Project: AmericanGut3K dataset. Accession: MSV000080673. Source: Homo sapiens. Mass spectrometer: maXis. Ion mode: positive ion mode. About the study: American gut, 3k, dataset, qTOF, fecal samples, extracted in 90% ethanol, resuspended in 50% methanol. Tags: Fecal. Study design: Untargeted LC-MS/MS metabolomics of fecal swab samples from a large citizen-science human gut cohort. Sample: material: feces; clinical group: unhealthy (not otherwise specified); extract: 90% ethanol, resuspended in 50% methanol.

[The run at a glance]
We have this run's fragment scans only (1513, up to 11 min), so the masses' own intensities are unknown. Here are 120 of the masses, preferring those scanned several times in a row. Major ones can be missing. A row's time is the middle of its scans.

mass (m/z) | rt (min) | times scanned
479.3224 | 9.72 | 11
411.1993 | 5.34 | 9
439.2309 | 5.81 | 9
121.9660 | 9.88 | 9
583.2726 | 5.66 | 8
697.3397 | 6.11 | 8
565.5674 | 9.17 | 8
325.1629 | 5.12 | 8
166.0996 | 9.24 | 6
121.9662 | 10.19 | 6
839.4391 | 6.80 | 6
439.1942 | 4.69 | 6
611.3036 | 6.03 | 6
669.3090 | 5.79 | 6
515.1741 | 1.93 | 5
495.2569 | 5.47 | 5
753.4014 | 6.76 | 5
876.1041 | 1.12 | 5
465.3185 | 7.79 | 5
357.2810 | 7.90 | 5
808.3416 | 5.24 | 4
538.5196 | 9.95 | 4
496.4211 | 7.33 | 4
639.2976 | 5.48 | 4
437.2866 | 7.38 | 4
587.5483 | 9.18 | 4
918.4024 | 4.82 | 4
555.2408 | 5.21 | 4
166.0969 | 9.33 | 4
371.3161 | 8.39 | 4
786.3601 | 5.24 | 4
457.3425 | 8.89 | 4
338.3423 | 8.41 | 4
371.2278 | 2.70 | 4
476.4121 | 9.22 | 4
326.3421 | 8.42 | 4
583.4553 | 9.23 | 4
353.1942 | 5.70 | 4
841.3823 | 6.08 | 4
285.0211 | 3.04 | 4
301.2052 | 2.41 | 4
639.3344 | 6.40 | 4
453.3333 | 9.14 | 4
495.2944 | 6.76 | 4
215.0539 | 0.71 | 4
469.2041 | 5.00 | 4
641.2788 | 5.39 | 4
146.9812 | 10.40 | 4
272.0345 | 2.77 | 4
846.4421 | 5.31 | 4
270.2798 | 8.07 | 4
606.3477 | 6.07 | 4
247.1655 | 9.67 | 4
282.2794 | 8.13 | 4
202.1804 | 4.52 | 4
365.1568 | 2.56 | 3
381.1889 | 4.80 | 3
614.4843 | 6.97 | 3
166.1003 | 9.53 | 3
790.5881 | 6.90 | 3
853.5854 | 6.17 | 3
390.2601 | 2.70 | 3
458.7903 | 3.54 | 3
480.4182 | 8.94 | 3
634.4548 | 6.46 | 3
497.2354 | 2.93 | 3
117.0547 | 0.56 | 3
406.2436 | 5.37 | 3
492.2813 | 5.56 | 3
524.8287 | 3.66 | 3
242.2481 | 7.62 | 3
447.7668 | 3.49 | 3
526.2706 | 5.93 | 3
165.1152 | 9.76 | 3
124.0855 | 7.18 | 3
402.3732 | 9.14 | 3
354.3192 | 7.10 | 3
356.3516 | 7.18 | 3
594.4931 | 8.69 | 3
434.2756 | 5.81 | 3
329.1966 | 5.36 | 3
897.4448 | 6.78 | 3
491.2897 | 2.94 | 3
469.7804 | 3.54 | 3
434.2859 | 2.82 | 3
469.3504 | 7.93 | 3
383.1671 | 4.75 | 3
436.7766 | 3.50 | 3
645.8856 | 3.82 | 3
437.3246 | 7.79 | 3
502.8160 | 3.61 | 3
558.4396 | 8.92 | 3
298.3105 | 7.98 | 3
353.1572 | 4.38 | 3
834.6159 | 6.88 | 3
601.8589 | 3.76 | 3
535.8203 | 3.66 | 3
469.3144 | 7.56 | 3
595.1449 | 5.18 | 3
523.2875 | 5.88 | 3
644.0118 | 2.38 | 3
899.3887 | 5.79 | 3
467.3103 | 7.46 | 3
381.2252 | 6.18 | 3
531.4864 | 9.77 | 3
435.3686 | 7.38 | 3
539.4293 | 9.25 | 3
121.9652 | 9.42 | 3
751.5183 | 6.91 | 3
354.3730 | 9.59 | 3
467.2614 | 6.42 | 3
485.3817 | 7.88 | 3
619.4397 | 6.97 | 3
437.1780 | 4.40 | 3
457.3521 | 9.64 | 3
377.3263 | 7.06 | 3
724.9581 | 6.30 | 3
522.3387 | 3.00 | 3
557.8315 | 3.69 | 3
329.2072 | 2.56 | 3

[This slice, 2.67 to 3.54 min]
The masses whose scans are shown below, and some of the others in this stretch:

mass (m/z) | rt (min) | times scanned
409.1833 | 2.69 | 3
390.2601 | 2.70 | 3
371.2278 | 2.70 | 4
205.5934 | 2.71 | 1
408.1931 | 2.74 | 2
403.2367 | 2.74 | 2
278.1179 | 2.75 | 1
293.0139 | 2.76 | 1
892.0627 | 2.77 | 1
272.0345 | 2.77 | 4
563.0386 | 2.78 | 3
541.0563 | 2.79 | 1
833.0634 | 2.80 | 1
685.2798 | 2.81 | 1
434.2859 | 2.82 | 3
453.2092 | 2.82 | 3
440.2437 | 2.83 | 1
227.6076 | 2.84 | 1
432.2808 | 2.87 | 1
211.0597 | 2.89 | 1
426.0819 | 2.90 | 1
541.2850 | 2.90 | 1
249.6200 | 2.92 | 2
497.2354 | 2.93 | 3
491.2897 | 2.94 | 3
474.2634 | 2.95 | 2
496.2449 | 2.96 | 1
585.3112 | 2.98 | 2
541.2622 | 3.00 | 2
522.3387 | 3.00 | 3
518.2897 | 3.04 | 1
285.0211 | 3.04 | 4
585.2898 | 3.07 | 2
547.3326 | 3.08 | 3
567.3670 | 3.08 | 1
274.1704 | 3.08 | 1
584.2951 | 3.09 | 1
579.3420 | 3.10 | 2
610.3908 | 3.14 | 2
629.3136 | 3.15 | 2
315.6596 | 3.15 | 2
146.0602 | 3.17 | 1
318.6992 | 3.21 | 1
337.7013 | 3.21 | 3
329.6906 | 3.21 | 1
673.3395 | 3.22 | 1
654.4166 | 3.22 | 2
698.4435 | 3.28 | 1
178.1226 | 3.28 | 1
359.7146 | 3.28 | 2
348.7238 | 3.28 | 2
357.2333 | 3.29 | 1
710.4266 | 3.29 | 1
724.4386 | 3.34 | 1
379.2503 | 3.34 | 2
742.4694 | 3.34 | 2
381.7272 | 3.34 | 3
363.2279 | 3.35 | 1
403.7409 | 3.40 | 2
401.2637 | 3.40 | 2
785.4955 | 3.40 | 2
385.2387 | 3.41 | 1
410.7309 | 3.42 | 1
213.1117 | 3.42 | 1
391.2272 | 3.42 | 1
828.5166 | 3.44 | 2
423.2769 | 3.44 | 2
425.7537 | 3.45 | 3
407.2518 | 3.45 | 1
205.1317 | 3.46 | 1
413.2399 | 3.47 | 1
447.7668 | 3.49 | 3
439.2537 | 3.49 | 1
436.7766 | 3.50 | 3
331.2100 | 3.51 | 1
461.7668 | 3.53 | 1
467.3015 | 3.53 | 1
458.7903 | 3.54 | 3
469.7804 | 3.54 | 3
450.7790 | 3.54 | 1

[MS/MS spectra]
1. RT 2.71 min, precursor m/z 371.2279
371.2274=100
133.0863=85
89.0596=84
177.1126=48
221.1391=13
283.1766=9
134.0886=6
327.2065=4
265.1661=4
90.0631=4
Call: Likely Octaethylene glycol, OCCOCCOCCOCCOCCOCCOCCOCCO (C16H34O9, [M+H]+). Likely class: Organooxygen compounds.
Peak formulas, by exact mass:
  89.0596 C4H9O2+
  133.0863 C6H13O3+
  177.1126 C8H17O4+
  221.1391 C10H21O5+
  371.2274 C16H35O9+ precursor
Structure candidates for C16H34O9 [M+H]+, most likely first:
  0.90 Octaethylene glycol, OCCOCCOCCOCCOCCOCCOCCOCCO
  0.10 something else

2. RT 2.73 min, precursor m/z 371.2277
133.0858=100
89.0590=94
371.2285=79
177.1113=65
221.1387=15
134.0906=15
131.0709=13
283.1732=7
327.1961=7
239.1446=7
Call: Likely Octaethylene glycol, OCCOCCOCCOCCOCCOCCOCCOCCO (C16H34O9, [M+H]+). Likely class: Organooxygen compounds.
Peak formulas, by exact mass:
  89.0590 C4H9O2+
  131.0709 C6H11O3+
  133.0858 C6H13O3+
  177.1113 C8H17O4+
  221.1387 C10H21O5+
  283.1732 C12H27O7+ (C4H8O2 lost)
  371.2285 C16H35O9+ precursor
Structure candidates for C16H34O9 [M+H]+, most likely first:
  0.82 Octaethylene glycol, OCCOCCOCCOCCOCCOCCOCCOCCO
  0.18 something else

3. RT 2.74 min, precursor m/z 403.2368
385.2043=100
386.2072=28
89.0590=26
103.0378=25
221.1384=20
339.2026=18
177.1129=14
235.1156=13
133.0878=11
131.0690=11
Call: Reads as magnesium adduct ion (MgC14H36N4O6Na+).

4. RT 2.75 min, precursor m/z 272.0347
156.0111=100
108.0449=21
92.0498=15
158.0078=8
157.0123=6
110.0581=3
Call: Low-mass fragments fit 108.0449 C6H6NO+, 92.0498 C6H6N+. Ranked ion formulas (unconfirmed): C7H15NO6PS+ 0.13. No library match.

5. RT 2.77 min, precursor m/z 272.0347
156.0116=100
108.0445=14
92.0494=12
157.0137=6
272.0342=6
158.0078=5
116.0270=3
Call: Low-mass fragments fit 108.0445 C6H6NO+, 92.0494 C6H6N+. Ranked ion formulas (unconfirmed): C7H15NO6PS+ 0.22. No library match.

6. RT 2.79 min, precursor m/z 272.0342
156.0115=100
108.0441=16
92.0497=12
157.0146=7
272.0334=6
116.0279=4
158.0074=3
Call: Low-mass fragments fit 92.0497 C6H6N+. Ranked ion formulas (unconfirmed): C9H10N3O5S+ 0.42. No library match.

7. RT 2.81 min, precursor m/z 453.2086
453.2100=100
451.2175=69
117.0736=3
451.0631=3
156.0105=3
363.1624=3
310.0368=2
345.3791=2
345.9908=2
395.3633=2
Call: Tentative composition C24H31F2O6+. This scan alone may not settle the call.

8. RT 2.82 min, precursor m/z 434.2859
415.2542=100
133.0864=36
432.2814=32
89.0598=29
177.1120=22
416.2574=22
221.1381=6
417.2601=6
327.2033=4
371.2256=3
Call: Tentative composition C18H42NO10+. What was isolated is the M+2 isotope of that ion.

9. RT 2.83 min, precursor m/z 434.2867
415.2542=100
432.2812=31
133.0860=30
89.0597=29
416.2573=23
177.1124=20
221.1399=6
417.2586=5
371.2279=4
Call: [M+NH4]+ of C18H38O10; best candidate, uncertain: Nonaethylene glycol, OCCOCCOCCOCCOCCOCCOCCOCCOCCO. What was isolated is the M+2 isotope of that ion.

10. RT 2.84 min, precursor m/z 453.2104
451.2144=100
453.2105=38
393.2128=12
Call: Tentative composition C24H31F2O6+. This scan alone may not settle the call. Much of the strong signal is not assigned to this ion.

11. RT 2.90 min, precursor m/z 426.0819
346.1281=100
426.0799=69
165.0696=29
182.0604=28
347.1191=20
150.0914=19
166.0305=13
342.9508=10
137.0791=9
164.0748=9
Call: Low-mass fragments fit 150.0914 C9H12NO+. No confident formula. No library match.

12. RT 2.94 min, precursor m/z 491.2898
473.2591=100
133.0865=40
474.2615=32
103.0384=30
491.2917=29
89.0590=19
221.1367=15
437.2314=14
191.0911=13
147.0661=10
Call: Tentative composition C28H44O5P+. This spectrum alone may not be enough to confirm it.

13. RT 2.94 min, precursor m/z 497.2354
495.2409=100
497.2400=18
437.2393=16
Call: Tentative composition C20H42KO11+. This ion alone may not settle the call. Much of the strong signal is not assigned to this ion.

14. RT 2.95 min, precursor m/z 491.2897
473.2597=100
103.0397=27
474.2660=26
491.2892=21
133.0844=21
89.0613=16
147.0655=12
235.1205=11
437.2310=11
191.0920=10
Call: Tentative composition C28H44O5P+. This spectrum alone may not be enough to confirm it.

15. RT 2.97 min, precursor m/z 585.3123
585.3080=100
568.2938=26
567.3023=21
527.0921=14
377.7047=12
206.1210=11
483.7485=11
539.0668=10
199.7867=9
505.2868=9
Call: Mass differences fit H2O to 567.3023. No confident formula. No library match.

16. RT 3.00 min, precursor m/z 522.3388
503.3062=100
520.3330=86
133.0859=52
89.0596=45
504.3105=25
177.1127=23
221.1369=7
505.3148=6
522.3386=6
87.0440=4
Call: Low-mass fragments fit 133.0859 C6H13O3+, 89.0596 C4H9O2+. Commonly read as 133.0859 (polyethylene glycol unit), 89.0596 (polyethylene glycol unit), though other structures fit. No confident formula. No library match.

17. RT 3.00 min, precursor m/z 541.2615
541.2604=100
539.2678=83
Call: Tentative composition C22H46KO12+. This scan alone may not settle the call.

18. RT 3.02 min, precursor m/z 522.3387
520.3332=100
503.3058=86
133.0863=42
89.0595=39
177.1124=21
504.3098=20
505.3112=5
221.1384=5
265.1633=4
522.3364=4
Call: Low-mass fragments fit 133.0863 C6H13O3+, 89.0595 C4H9O2+. Commonly read as 133.0863 (polyethylene glycol unit), 89.0595 (polyethylene glycol unit), though other structures fit. No confident formula. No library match.

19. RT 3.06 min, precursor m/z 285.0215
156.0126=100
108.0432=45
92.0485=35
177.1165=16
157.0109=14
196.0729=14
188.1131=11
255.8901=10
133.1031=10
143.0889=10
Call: No confident formula. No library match.

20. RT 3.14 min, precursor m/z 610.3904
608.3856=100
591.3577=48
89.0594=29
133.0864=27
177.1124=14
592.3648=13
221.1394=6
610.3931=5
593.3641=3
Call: Low-mass fragments fit 133.0864 C6H13O3+, 89.0594 C4H9O2+. Commonly read as 133.0864 (polyethylene glycol unit), 89.0594 (polyethylene glycol unit), though other structures fit. No confident formula. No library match.

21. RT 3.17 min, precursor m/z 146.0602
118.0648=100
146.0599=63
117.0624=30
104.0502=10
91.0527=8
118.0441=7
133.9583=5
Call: Tentative composition C9H8NO+.
Peak formulas, by exact mass:
  104.0502 C7H6N+ (C2H2O lost)
  118.0648 C8H8N+ (CO lost)
  146.0599 C9H8NO+ precursor

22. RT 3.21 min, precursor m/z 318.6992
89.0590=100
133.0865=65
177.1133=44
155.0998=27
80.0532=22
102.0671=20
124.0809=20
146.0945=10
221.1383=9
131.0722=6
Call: Low-mass fragments fit 89.0590 C4H9O2+. Commonly read as 89.0590 (polyethylene glycol unit), though other structures fit. No confident formula. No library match.

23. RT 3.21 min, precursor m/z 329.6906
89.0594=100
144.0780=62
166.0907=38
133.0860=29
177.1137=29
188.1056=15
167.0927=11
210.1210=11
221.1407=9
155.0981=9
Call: Low-mass fragments fit 89.0594 C4H9O2+. Commonly read as 89.0594 (polyethylene glycol unit), though other structures fit. No confident formula. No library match.

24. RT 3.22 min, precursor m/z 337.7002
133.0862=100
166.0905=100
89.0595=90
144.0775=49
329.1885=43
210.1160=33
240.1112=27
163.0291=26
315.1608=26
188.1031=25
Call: Low-mass fragments fit 133.0862 C6H13O3+, 89.0595 C4H9O2+. Commonly read as 133.0862 (polyethylene glycol unit), 89.0595 (polyethylene glycol unit), though other structures fit. No confident formula. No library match.

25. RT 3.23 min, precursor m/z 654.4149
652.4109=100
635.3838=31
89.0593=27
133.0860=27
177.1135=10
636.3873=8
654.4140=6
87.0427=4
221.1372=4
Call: Tentative composition C28H62NO15+. What was isolated is the M+2 isotope of that ion.

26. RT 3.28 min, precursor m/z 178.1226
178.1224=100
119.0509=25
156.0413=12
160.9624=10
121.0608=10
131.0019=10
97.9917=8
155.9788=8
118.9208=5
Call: Tentative composition C11H16NO+.

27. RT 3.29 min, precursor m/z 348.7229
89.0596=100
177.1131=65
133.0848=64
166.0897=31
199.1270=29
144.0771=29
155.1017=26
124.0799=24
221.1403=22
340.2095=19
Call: Low-mass fragments fit 89.0596 C4H9O2+. Commonly read as 89.0596 (polyethylene glycol unit), though other structures fit. No confident formula. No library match.

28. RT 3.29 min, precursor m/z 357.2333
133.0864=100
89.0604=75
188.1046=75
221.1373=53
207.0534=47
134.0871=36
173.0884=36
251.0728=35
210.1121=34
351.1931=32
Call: Low-mass fragments fit 133.0864 C6H13O3+, 89.0604 C4H9O2+. Commonly read as 133.0864 (polyethylene glycol unit), 89.0604 (polyethylene glycol unit), though other structures fit. No confident formula. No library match.

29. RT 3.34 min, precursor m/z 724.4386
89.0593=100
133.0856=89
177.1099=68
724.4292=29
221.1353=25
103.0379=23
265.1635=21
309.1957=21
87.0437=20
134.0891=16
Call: Low-mass fragments fit 103.0379 C4H7O3+, 89.0593 C4H9O2+, 87.0437 C4H7O2+. Commonly read as 89.0593 (polyethylene glycol unit), though other structures fit. No confident formula. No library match.

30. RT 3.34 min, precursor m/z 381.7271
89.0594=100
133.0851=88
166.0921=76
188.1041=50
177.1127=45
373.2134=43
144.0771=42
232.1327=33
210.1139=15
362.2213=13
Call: Low-mass fragments fit 89.0594 C4H9O2+. Commonly read as 89.0594 (polyethylene glycol unit), though other structures fit. No confident formula. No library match.

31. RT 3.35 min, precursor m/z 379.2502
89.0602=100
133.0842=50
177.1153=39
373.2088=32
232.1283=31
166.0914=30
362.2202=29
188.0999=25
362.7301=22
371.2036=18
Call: Tentative composition C22H35O5+. This scan alone may not settle the call. Much of the strong signal is not assigned to this ion.

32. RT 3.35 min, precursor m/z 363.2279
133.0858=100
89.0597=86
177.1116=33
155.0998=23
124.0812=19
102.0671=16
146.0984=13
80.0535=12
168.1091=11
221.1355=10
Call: Low-mass fragments fit 89.0597 C4H9O2+. Commonly read as 89.0597 (polyethylene glycol unit), though other structures fit. Ranked ion formulas (unconfirmed): C20H31N2O4+ 0.22. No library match.

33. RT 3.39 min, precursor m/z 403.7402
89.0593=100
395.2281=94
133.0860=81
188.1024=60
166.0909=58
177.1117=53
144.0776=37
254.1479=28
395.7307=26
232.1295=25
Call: Low-mass fragments fit 133.0860 C6H13O3+, 89.0593 C4H9O2+. Commonly read as 133.0860 (polyethylene glycol unit), 89.0593 (polyethylene glycol unit), though other structures fit. No confident formula. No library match.

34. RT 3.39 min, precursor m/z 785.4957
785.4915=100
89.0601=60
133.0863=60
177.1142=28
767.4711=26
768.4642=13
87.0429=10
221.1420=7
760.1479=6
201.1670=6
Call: Low-mass fragments fit 133.0863 C6H13O3+, 89.0601 C4H9O2+, 87.0429 C4H7O2+. Commonly read as 133.0863 (polyethylene glycol unit), 89.0601 (polyethylene glycol unit), though other structures fit. No confident formula. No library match.

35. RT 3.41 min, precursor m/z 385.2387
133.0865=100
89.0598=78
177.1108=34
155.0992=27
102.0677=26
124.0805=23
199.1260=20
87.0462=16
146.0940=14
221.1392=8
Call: Low-mass fragments fit 133.0865 C6H13O3+, 89.0598 C4H9O2+. Commonly read as 133.0865 (polyethylene glycol unit), 89.0598 (polyethylene glycol unit), though other structures fit. No confident formula. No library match.

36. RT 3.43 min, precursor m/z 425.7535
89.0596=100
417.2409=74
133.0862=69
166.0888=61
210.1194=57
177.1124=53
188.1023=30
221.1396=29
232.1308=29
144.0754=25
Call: Low-mass fragments fit 144.0754 C5H10N3O2+, 133.0862 C6H13O3+, 89.0596 C4H9O2+. Commonly read as 133.0862 (polyethylene glycol unit), 89.0596 (polyethylene glycol unit), though other structures fit. No confident formula. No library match.

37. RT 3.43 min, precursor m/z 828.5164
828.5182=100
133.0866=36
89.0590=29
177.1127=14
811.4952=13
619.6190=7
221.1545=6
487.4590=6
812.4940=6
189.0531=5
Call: Likely OCCOCCOCCOCCOCCOCCOCCOCCOCCOCCOCCOCCOCCOCCOCCOCCOCCOCCO (C36H74O19, [M+NH4]+).
Peak formulas, by exact mass:
  89.0590 C4H9O2+
  133.0866 C6H13O3+
  177.1127 C8H17O4+
  189.0531 C11H9O3+
  221.1545 C14H21O2+
  828.5182 C36H78NO19+ precursor
Structure candidates for C36H74O19 [M+NH4]+, most likely first:
  0.73 OCCOCCOCCOCCOCCOCCOCCOCCOCCOCCOCCOCCOCCOCCOCCOCCOCCOCCO
  0.27 something else

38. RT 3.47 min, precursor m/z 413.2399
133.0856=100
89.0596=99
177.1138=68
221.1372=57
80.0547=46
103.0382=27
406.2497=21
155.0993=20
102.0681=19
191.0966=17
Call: Reads as magnesium adduct ion (MgC15H39N3O6S+).

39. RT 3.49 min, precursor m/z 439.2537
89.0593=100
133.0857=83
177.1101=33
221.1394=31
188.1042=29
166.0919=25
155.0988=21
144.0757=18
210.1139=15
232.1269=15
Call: Tentative composition C20H39O10+. This scan alone may not settle the call.
Peak formulas, by exact mass:
  89.0593 C4H9O2+
  133.0857 C6H13O3+

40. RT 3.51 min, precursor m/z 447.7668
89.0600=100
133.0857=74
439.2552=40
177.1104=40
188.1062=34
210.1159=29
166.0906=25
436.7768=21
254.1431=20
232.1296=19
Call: Low-mass fragments fit 89.0600 C4H9O2+. Commonly read as 89.0600 (polyethylene glycol unit), though other structures fit. No confident formula. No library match.

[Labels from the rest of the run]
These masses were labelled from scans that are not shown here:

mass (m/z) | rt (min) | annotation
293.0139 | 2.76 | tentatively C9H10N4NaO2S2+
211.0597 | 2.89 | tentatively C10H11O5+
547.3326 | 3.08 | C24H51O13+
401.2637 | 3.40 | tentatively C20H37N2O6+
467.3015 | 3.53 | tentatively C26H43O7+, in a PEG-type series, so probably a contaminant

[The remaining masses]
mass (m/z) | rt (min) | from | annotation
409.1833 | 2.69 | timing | probably [M+K]+ of the molecule that gives 371.2278 (likely Octaethylene glycol), usually a lab contaminant
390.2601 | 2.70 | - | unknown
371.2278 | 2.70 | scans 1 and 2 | likely Octaethylene glycol, C16H34O9 [M+H]+, usually a lab contaminant
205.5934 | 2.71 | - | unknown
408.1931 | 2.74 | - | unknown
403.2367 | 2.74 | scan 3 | probably a magnesium adduct ion
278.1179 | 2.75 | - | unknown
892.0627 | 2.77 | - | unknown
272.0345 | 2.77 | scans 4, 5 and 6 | unknown
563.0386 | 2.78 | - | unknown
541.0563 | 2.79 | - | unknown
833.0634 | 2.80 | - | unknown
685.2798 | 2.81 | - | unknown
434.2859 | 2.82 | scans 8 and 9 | perhaps an isotope peak of C18H42NO10+
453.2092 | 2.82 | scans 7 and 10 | tentatively C24H31F2O6+, in a PEG-type series, so probably a contaminant
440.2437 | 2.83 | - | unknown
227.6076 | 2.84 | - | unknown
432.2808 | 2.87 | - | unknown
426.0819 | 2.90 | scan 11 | unknown
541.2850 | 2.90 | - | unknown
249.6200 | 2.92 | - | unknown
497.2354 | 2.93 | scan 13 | tentatively C20H42KO11+ (the spectrum may be mixed), in a PEG-type series, so probably a contaminant
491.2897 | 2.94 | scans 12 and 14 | tentatively C28H44O5P+
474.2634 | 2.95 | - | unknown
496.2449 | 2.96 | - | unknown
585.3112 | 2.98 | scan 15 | unknown
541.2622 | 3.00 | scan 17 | tentatively C22H46KO12+, in a PEG-type series, so probably a contaminant
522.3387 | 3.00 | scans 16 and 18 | unknown
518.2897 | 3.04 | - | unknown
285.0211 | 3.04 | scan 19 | unknown
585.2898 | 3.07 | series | likely a PEG-type polymer or detergent, one of a series 44.026 Da apart in neutral mass
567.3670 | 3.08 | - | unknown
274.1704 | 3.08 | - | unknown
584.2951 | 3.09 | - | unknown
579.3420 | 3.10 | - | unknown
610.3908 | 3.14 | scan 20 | unknown
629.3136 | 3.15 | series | likely a PEG-type polymer or detergent, one of a series 44.026 Da apart in neutral mass
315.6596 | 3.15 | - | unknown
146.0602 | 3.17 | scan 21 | tentatively C9H8NO+
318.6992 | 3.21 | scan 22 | unknown
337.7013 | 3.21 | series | likely a PEG-type polymer or detergent, one of a series 44.026 Da apart in neutral mass
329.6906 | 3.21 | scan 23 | unknown
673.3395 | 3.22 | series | likely a PEG-type polymer or detergent, one of a series 44.026 Da apart in neutral mass
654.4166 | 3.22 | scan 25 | perhaps an isotope peak of C28H62NO15+
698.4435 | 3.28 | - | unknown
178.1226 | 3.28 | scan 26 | tentatively C11H16NO+
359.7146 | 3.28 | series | likely a PEG-type polymer or detergent, one of a series 44.026 Da apart in neutral mass
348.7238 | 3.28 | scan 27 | unknown
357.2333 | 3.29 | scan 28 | unknown
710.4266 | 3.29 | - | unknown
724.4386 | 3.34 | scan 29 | unknown
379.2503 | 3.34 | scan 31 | tentatively C22H35O5+ (the spectrum may be mixed), in a PEG-type series, so probably a contaminant
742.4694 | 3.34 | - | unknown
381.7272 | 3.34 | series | likely a PEG-type polymer or detergent, one of a series 44.026 Da apart in neutral mass
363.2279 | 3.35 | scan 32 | unknown
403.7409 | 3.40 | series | likely a PEG-type polymer or detergent, one of a series 44.026 Da apart in neutral mass
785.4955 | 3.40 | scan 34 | unknown
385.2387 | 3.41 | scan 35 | unknown
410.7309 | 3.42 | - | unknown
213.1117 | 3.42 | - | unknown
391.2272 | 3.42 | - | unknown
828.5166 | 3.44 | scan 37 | likely OCCOCCOCCOCCOCCOCCOCCOCCOCCOCCOCCOCCOCCOCCOCCOCCOCCOCCO, C36H74O19 [M+NH4]+, usually a lab contaminant
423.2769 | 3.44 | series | likely a PEG-type polymer or detergent, one of a series 44.026 Da apart in neutral mass
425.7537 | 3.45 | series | likely a PEG-type polymer or detergent, one of a series 44.026 Da apart in neutral mass
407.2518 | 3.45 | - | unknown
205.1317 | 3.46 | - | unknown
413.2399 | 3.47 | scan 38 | probably a magnesium adduct ion
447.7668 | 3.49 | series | likely a PEG-type polymer or detergent, one of a series 44.026 Da apart in neutral mass
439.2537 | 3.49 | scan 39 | tentatively C20H39O10+
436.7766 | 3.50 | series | likely a PEG-type polymer or detergent, one of a series 44.026 Da apart in neutral mass
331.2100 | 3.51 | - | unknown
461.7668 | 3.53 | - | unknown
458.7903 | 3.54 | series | likely a PEG-type polymer or detergent, one of a series 44.026 Da apart in neutral mass
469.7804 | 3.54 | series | likely a PEG-type polymer or detergent, one of a series 44.026 Da apart in neutral mass
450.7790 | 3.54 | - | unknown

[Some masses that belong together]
- At 2.70 min, 2 masses probably come from one molecule, likely Octaethylene glycol (C16H34O9), usually a lab contaminant: 371.2278 [M+H]+ and 409.1833 [M+K]+.